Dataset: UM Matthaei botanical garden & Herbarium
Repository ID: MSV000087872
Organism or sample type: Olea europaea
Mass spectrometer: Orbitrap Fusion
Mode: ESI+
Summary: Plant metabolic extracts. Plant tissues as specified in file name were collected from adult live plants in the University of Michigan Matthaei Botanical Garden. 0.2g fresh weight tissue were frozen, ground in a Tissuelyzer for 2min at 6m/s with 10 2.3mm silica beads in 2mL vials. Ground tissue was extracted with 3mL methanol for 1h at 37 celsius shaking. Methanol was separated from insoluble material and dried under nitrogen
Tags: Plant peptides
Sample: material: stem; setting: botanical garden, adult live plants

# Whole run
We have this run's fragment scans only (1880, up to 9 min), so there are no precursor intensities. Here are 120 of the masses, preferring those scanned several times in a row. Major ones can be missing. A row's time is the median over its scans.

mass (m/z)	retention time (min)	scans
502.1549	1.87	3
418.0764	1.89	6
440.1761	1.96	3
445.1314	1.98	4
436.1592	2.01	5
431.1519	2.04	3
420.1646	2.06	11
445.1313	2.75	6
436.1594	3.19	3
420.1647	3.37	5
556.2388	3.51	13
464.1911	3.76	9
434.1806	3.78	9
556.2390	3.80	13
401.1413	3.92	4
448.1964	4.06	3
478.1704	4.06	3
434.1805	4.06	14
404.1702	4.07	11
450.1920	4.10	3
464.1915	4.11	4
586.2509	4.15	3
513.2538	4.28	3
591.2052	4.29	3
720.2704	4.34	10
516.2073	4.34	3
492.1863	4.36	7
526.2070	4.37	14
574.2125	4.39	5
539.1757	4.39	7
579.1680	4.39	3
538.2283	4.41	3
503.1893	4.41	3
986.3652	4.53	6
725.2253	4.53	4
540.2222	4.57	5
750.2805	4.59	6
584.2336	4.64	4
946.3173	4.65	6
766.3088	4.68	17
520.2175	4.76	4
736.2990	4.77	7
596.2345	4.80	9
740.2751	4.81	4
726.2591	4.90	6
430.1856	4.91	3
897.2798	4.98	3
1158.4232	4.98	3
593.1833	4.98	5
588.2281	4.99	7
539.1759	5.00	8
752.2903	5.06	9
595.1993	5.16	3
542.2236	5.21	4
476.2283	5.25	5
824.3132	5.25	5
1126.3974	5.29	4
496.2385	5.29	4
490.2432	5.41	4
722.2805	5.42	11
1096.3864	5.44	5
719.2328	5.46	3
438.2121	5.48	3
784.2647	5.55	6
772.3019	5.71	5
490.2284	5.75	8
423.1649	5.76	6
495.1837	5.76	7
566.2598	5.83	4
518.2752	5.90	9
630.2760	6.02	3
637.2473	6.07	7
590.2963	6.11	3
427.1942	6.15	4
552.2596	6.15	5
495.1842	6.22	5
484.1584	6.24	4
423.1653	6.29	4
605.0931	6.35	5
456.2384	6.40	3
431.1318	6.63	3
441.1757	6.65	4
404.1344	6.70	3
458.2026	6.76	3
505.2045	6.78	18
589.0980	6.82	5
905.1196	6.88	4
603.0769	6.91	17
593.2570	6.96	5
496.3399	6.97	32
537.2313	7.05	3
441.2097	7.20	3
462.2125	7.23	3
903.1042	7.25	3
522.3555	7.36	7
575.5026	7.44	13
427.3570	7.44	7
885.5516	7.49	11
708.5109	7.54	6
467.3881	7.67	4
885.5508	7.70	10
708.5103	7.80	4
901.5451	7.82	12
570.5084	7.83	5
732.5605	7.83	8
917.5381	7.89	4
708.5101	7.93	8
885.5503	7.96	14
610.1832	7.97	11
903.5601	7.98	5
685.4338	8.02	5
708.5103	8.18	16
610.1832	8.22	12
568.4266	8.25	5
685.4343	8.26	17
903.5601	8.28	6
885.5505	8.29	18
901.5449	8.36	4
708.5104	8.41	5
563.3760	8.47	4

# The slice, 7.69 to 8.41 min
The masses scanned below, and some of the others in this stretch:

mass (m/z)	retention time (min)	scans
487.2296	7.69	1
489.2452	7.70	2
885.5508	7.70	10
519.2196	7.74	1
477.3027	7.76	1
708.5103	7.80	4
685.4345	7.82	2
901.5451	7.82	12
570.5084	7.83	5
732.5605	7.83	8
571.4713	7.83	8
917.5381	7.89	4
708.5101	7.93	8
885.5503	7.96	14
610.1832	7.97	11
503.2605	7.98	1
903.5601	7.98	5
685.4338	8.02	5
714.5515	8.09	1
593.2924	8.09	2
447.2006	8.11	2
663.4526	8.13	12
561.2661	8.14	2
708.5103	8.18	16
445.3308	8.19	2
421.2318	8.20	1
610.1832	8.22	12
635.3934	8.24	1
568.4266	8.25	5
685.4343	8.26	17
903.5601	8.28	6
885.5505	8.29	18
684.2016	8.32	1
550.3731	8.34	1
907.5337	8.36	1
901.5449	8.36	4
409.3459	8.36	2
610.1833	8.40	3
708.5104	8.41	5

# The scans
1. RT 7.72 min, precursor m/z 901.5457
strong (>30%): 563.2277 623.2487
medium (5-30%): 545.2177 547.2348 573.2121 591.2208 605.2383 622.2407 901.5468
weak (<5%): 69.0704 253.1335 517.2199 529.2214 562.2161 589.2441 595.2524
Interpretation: Tentatively C=CC1=C(C)C2=NC1=CC1=NC(=C(CC)C1=CO)C=c1[nH]c3c(c1C)C(=O)C(O)(C(=O)OC)C=3C1=NC(=C2)C(C)C1CCC(=O)OCC=C(C)CCCC(C)CCCC(C)CCCC(C)C or a related isomer (C55H72N4O7, [M+H]+). (p = 0.50).
Peak formulas, by exact mass:
- 545.2177 C33H29N4O4+
- 563.2277 C33H31N4O5+
- 573.2121 C34H29N4O5+
- 591.2208 C34H31N4O6+
- 605.2383 C35H33N4O6+
- 622.2407 C35H34N4O7+•
- 623.2487 C35H35N4O7+
- 901.5468 C55H73N4O7+ (precursor)

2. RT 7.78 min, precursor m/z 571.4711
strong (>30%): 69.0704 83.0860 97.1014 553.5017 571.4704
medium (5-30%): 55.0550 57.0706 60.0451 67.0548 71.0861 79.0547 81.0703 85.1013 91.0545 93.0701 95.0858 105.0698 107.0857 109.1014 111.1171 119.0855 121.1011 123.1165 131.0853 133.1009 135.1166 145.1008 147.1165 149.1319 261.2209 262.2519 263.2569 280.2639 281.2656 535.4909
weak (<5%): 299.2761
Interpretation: Tentative composition C37H63O4+.
Peak formulas, by exact mass:
- 55.0550 C4H7+
- 57.0706 C4H9+
- 67.0548 C5H7+
- 69.0704 C5H9+
- 71.0861 C5H11+
- 79.0547 C6H7+
- 81.0703 C6H9+
- 83.0860 C6H11+
- 85.1013 C6H13+
- 91.0545 C7H7+
- 93.0701 C7H9+
- 95.0858 C7H11+
- 97.1014 C7H13+
- 105.0698 C8H9+
- 107.0857 C8H11+
- 109.1014 C8H13+
- 111.1171 C8H15+
- 119.0855 C9H11+
- 121.1011 C9H13+
- 123.1165 C9H15+
- 131.0853 C10H11+
- 133.1009 C10H13+
- 135.1166 C10H15+
- 145.1008 C11H13+
- 147.1165 C11H15+
- 149.1319 C11H17+
- 261.2209 C18H29O+
- 571.4704 C37H63O4+ (precursor)

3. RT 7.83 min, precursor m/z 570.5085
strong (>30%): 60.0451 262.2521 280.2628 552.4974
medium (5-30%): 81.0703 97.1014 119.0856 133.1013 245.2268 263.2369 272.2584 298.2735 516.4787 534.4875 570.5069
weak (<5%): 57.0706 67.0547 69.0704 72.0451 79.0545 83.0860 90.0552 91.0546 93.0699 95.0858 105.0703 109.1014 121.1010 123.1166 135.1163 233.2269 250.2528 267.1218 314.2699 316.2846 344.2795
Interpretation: C34H68NO5+; most likely C34H67NO5 as [M+H]+. No structure assigned. (p = 1.00).
Peak formulas, by exact mass:
- 60.0451 C2H6NO+
- 81.0703 C6H9+
- 83.0860 C6H11+
- 95.0858 C7H11+
- 97.1014 C7H13+
- 119.0856 C9H11+
- 123.1166 C9H15+
- 133.1013 C10H13+
- 245.2268 C18H29+
- 262.2521 C18H32N+
- 263.2369 C18H31O+
- 272.2584 C16H34NO2+
- 280.2628 C18H34NO+
- 298.2735 C18H36NO2+
- 316.2846 C18H38NO3+
- 516.4787 C34H62NO2+ (loss of 3 H2O)
- 534.4875 C34H64NO3+ (loss of 2 H2O)
- 552.4974 C34H66NO4+ (loss of H2O)
- 570.5069 C34H68NO5+ (precursor)

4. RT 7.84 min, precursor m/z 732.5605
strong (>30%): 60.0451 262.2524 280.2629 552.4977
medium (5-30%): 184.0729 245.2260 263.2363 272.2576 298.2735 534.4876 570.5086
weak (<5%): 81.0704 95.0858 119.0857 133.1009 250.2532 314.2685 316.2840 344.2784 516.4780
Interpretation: C40H78NO10+; most likely C40H77NO10 as [M+H]+. No structure assigned. (p = 0.99).
Peak formulas, by exact mass:
- 60.0451 C2H6NO+
- 245.2260 C18H29+
- 262.2524 C18H32N+
- 263.2363 C18H31O+
- 272.2576 C16H34NO2+
- 280.2629 C18H34NO+
- 298.2735 C18H36NO2+
- 314.2685 C18H36NO3+
- 316.2840 C18H38NO3+
- 534.4876 C34H64NO3+ (loss of C6H14O7)
- 552.4977 C34H66NO4+ (loss of C6H12O6)
- 570.5086 C34H68NO5+ (loss of C6H10O5)

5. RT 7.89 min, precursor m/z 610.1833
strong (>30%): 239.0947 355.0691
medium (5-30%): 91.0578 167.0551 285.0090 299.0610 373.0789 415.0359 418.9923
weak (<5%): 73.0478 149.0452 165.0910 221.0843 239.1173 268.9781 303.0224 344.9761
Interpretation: Reads as siloxane background ion. (p = 0.95)

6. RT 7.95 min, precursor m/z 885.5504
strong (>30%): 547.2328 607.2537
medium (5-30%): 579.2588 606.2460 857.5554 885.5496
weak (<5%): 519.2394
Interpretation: Tentatively Pheophytin-b, C=Cc1c(C)c2cc3nc(c4c5[nH]c(cc6nc(cc1[nH]2)C(C=O)=C6CC)c(C)c5C(=O)C4C(=O)OC)C(CCC(=O)OCC=C(C)CCCC(C)CCCC(C)CCCC(C)C)C3C or a related isomer (C55H72N4O6, [M+H]+). (p = 0.67). Class: Tetrapyrroles and derivatives.
Peak formulas, by exact mass:
- 547.2328 C33H31N4O4+
- 579.2588 C34H35N4O5+
- 606.2460 C35H34N4O6+•
- 607.2537 C35H35N4O6+
- 857.5554 C54H73N4O5+ (loss of CO)
- 885.5496 C55H73N4O6+ (precursor)

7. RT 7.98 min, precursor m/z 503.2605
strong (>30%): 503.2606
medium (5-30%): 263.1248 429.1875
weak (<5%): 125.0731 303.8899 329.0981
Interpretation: Composition C26H40NaO8+; not identified further. (p = 0.97).
Peak formulas, by exact mass:
- 263.1248 C13H20NaO4+
- 329.0981 C16H18NaO6+ (loss of C10H22O2)
- 429.1875 C22H30NaO7+ (loss of C4H10O)
- 503.2606 C26H40NaO8+ (precursor)

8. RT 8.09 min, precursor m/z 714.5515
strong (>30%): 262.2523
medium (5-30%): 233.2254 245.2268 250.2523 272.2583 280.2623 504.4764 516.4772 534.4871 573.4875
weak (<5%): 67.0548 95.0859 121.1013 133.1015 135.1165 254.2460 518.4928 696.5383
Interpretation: A weak lead: HexCer 34:2;O3, C40H75NO9, [M+H]+. (p = 0.63).
Peak formulas, by exact mass:
- 233.2254 C17H29+
- 245.2268 C18H29+
- 250.2523 C17H32N+
- 262.2523 C18H32N+
- 272.2583 C16H34NO2+
- 280.2623 C18H34NO+
- 504.4764 C33H62NO2+
- 516.4772 C34H62NO2+ (loss of C6H14O7)
- 518.4928 C34H64NO2+ (loss of C6H12O7)
- 534.4871 C34H64NO3+ (loss of C6H12O6)
- 573.4875 C37H65O4+

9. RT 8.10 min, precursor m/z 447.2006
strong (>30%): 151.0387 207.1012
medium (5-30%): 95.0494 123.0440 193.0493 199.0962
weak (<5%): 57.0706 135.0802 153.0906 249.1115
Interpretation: C24H31O8+; most likely C24H30O8 as [M+H]+. No structure assigned. (p = 0.73).
Peak formulas, by exact mass:
- 95.0494 C6H7O+
- 123.0440 C7H7O2+
- 151.0387 C8H7O3+
- 193.0493 C10H9O4+
- 199.0962 C10H15O4+
- 207.1012 C12H15O3+

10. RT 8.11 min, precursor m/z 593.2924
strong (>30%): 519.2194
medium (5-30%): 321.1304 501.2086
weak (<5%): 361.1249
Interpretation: Formula: undetermined. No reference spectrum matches.

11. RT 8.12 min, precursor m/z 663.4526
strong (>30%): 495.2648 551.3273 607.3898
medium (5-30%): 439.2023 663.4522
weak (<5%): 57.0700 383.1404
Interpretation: Neutral formula C42H63O4P ([M+H]+); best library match Tris(2,4-di-tert-butylphenyl)phosphate, SMILES CC(C)(C)c1ccc(OP(=O)(Oc2ccc(C(C)(C)C)cc2C(C)(C)C)Oc2ccc(C(C)(C)C)cc2C(C)(C)C)c(C(C)(C)C)c1.
Peak formulas, by exact mass:
- 383.1404 C22H24O4P+
- 439.2023 C26H32O4P+
- 495.2648 C30H40O4P+ (loss of C12H24)
- 551.3273 C34H48O4P+ (loss of C8H16)
- 607.3898 C38H56O4P+ (loss of C4H8)
- 663.4522 C42H64O4P+ (precursor)

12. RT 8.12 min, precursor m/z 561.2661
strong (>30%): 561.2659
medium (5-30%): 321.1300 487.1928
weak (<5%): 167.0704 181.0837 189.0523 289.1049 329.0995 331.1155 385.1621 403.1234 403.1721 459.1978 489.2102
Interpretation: C28H42NaO10+; most likely C28H42O10 as [M+Na]+. No structure assigned. (p = 0.72).
Peak formulas, by exact mass:
- 181.0837 C8H14NaO3+
- 189.0523 C9H10NaO3+
- 289.1049 C14H18NaO5+
- 321.1300 C15H22NaO6+
- 329.0995 C16H18NaO6+
- 331.1155 C16H20NaO6+
- 385.1621 C20H26NaO6+ (loss of C8H16O4)
- 403.1721 C20H28NaO7+ (loss of C8H14O3)
- 459.1978 C23H32NaO8+ (loss of C5H10O2)
- 487.1928 C24H32NaO9+ (loss of C4H10O)
- 561.2659 C28H42NaO10+ (precursor)

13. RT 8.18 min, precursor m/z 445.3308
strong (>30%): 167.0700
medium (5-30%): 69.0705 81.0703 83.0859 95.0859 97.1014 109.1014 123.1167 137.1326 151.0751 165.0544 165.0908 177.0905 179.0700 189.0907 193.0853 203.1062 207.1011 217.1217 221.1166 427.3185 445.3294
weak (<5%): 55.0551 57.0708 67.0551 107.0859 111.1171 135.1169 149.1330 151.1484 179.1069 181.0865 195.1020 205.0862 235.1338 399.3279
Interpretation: Composition C28H45O4+; not identified further. (p = 0.92).
Peak formulas, by exact mass:
- 69.0705 C5H9+
- 81.0703 C6H9+
- 83.0859 C6H11+
- 95.0859 C7H11+
- 97.1014 C7H13+
- 109.1014 C8H13+
- 111.1171 C8H15+
- 123.1167 C9H15+
- 137.1326 C10H17+
- 151.0751 C9H11O2+
- 165.0544 C9H9O3+
- 165.0908 C10H13O2+
- 167.0700 C9H11O3+
- 177.0905 C11H13O2+
- 179.0700 C10H11O3+
- 189.0907 C12H13O2+
- 193.0853 C11H13O3+
- 203.1062 C13H15O2+
- 207.1011 C12H15O3+
- 217.1217 C14H17O2+
- 221.1166 C13H17O3+
- 427.3185 C28H43O3+ (loss of H2O)
- 445.3294 C28H45O4+ (precursor)

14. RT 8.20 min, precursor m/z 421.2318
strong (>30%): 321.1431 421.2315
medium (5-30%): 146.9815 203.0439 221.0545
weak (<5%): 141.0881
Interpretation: C18H39NaO7P+; most likely C18H39O7P as [M+Na]+. No structure assigned. (p = 1.00).
Chance of each structure for C18H39O7P [M+Na]+:
- 0.17 Tri(butoxyethyl)phosphate, CCCCOCCOP(=O)(OCCOCCCC)OCCOCCCC
- 0.83 none of these
Peak formulas, by exact mass:
- 146.9815 C2H5NaO4P+
- 203.0439 C6H13NaO4P+
- 221.0545 C6H15NaO5P+
- 321.1431 C12H27NaO6P+ (loss of C6H12O)
- 421.2315 C18H39NaO7P+ (precursor)

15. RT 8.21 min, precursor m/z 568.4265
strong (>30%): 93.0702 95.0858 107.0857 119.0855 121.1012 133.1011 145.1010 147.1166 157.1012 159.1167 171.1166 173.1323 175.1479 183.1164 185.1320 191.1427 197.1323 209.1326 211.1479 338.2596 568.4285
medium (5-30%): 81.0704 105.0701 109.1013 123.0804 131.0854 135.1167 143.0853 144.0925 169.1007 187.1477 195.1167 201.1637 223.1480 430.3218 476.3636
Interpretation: Fragments with one fitting formula: 173.1323 C13H17+, 171.1166 C13H15+, 169.1007 C13H13+, 159.1167 C12H15+, 157.1012 C12H13+, 147.1166 C11H15+, 145.1010 C11H13+, 143.0853 C11H11+, 135.1167 C10H15+, 133.1011 C10H13+, 131.0854 C10H11+, 123.0804 C8H11O+, 121.1012 C9H13+, 119.0855 C9H11+, 109.1013 C8H13+, 107.0857 C8H11+, 105.0701 C8H9+, 95.0858 C7H11+, 93.0702 C7H9+, 81.0704 C6H9+. Candidate ion formulas, none certain: C36H59NO2P+ 0.10. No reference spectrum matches.

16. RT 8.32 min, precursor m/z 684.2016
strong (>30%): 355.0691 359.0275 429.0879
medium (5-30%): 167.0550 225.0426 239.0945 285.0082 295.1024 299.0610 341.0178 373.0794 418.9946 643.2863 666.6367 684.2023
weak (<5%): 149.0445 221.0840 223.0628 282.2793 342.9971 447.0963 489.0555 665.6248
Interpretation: Reads as siloxane background ion. (p = 0.95)

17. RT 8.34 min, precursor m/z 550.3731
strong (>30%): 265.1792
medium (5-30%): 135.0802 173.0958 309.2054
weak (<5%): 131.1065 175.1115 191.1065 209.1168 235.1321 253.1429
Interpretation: Composition C31H52NO7+; not identified further. (p = 1.00).
Peak formulas, by exact mass:
- 131.1065 C7H15O2+
- 135.0802 C9H11O+
- 173.0958 C12H13O+
- 265.1792 C16H25O3+
- 309.2054 C18H29O4+

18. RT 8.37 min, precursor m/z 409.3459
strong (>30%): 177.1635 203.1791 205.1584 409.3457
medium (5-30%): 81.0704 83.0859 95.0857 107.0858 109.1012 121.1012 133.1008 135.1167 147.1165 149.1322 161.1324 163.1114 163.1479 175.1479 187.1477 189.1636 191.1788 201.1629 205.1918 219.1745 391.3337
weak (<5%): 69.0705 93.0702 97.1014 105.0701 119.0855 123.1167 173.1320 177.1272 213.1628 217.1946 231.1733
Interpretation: Composition C29H45O+; not identified further. (p = 0.99). Class: Prenol lipids.
Peak formulas, by exact mass:
- 69.0705 C5H9+
- 81.0704 C6H9+
- 83.0859 C6H11+
- 95.0857 C7H11+
- 97.1014 C7H13+
- 107.0858 C8H11+
- 109.1012 C8H13+
- 119.0855 C9H11+
- 121.1012 C9H13+
- 123.1167 C9H15+
- 133.1008 C10H13+
- 135.1167 C10H15+
- 147.1165 C11H15+
- 149.1322 C11H17+
- 161.1324 C12H17+
- 163.1114 C11H15O+
- 163.1479 C12H19+
- 175.1479 C13H19+
- 177.1635 C13H21+
- 187.1477 C14H19+
- 189.1636 C14H21+
- 191.1788 C14H23+
- 201.1629 C15H21+
- 203.1791 C15H23+
- 205.1584 C14H21O+
- 213.1628 C16H21+ (loss of C13H24O)
- 219.1745 C15H23O+ (loss of C14H22)
- 231.1733 C16H23O+ (loss of C13H22)
- 409.3457 C29H45O+ (precursor)

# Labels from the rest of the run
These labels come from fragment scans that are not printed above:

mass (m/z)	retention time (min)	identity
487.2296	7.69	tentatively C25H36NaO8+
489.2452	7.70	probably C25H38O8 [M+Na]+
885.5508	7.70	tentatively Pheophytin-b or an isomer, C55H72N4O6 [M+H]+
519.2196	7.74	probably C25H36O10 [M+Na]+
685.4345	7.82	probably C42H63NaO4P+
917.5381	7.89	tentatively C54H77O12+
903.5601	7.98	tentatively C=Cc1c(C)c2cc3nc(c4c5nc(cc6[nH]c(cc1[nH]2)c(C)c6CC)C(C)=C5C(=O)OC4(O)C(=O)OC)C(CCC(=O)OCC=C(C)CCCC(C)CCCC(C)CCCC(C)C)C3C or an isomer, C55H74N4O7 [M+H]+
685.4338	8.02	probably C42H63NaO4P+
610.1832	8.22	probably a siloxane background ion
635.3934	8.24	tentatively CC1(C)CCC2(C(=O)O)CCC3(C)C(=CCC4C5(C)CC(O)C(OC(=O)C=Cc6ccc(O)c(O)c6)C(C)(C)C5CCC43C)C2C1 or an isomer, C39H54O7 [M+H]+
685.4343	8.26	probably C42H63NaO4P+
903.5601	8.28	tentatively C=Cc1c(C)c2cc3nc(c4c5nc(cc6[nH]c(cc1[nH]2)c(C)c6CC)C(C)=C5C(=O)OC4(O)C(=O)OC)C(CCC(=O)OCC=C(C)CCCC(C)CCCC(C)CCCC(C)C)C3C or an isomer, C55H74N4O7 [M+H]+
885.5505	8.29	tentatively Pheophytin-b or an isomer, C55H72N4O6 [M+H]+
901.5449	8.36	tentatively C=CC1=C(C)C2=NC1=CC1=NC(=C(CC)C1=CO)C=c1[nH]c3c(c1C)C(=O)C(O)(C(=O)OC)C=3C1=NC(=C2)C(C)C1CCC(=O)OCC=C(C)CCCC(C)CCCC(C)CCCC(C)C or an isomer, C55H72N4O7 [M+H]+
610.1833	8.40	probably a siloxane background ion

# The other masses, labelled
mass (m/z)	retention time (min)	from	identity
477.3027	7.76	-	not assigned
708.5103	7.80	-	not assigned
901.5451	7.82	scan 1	tentatively C=CC1=C(C)C2=NC1=CC1=NC(=C(CC)C1=CO)C=c1[nH]c3c(c1C)C(=O)C(O)(C(=O)OC)C=3C1=NC(=C2)C(C)C1CCC(=O)OCC=C(C)CCCC(C)CCCC(C)CCCC(C)C or an isomer, C55H72N4O7 [M+H]+
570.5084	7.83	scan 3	probably C34H67NO5 [M+H]+
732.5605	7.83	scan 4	probably C40H77NO10 [M+H]+
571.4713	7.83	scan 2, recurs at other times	tentatively C37H63O4+ (perhaps background, or a peak's tail)
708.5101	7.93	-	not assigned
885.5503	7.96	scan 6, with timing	tentatively Pheophytin-b or an isomer, C55H72N4O6 [M+H]+, though it may just be [M+H-H2O]+ of the molecule that gives 903.5601 (C55H74N4O7)
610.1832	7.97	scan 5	probably a siloxane background ion
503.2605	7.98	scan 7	C26H40NaO8+
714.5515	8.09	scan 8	tentatively HexCer 34:2;O3, C40H75NO9 [M+H]+
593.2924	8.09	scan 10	not assigned
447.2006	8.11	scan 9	probably C24H30O8 [M+H]+
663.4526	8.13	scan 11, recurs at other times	putatively Tris(2,4-di-tert-butylphenyl)phosphate, C42H63O4P [M+H]+, usually a lab contaminant (perhaps background, or a peak's tail)
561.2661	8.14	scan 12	probably C28H42O10 [M+Na]+
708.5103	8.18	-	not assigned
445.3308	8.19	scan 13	C28H45O4+
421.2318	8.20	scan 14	probably C18H39O7P [M+Na]+
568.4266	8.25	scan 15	not assigned
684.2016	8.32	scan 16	probably a siloxane background ion
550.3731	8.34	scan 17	C31H52NO7+
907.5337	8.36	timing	probably [M+Na]+ of the molecule that gives 885.5505 (tentatively Pheophytin-b or an isomer)
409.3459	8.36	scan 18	C29H45O+
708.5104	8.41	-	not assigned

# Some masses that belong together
- At 8.29 min, 2 masses probably come from one molecule, tentatively Pheophytin-b or an isomer (C55H72N4O6): 885.5505 [M+H]+ and 907.5337 [M+Na]+.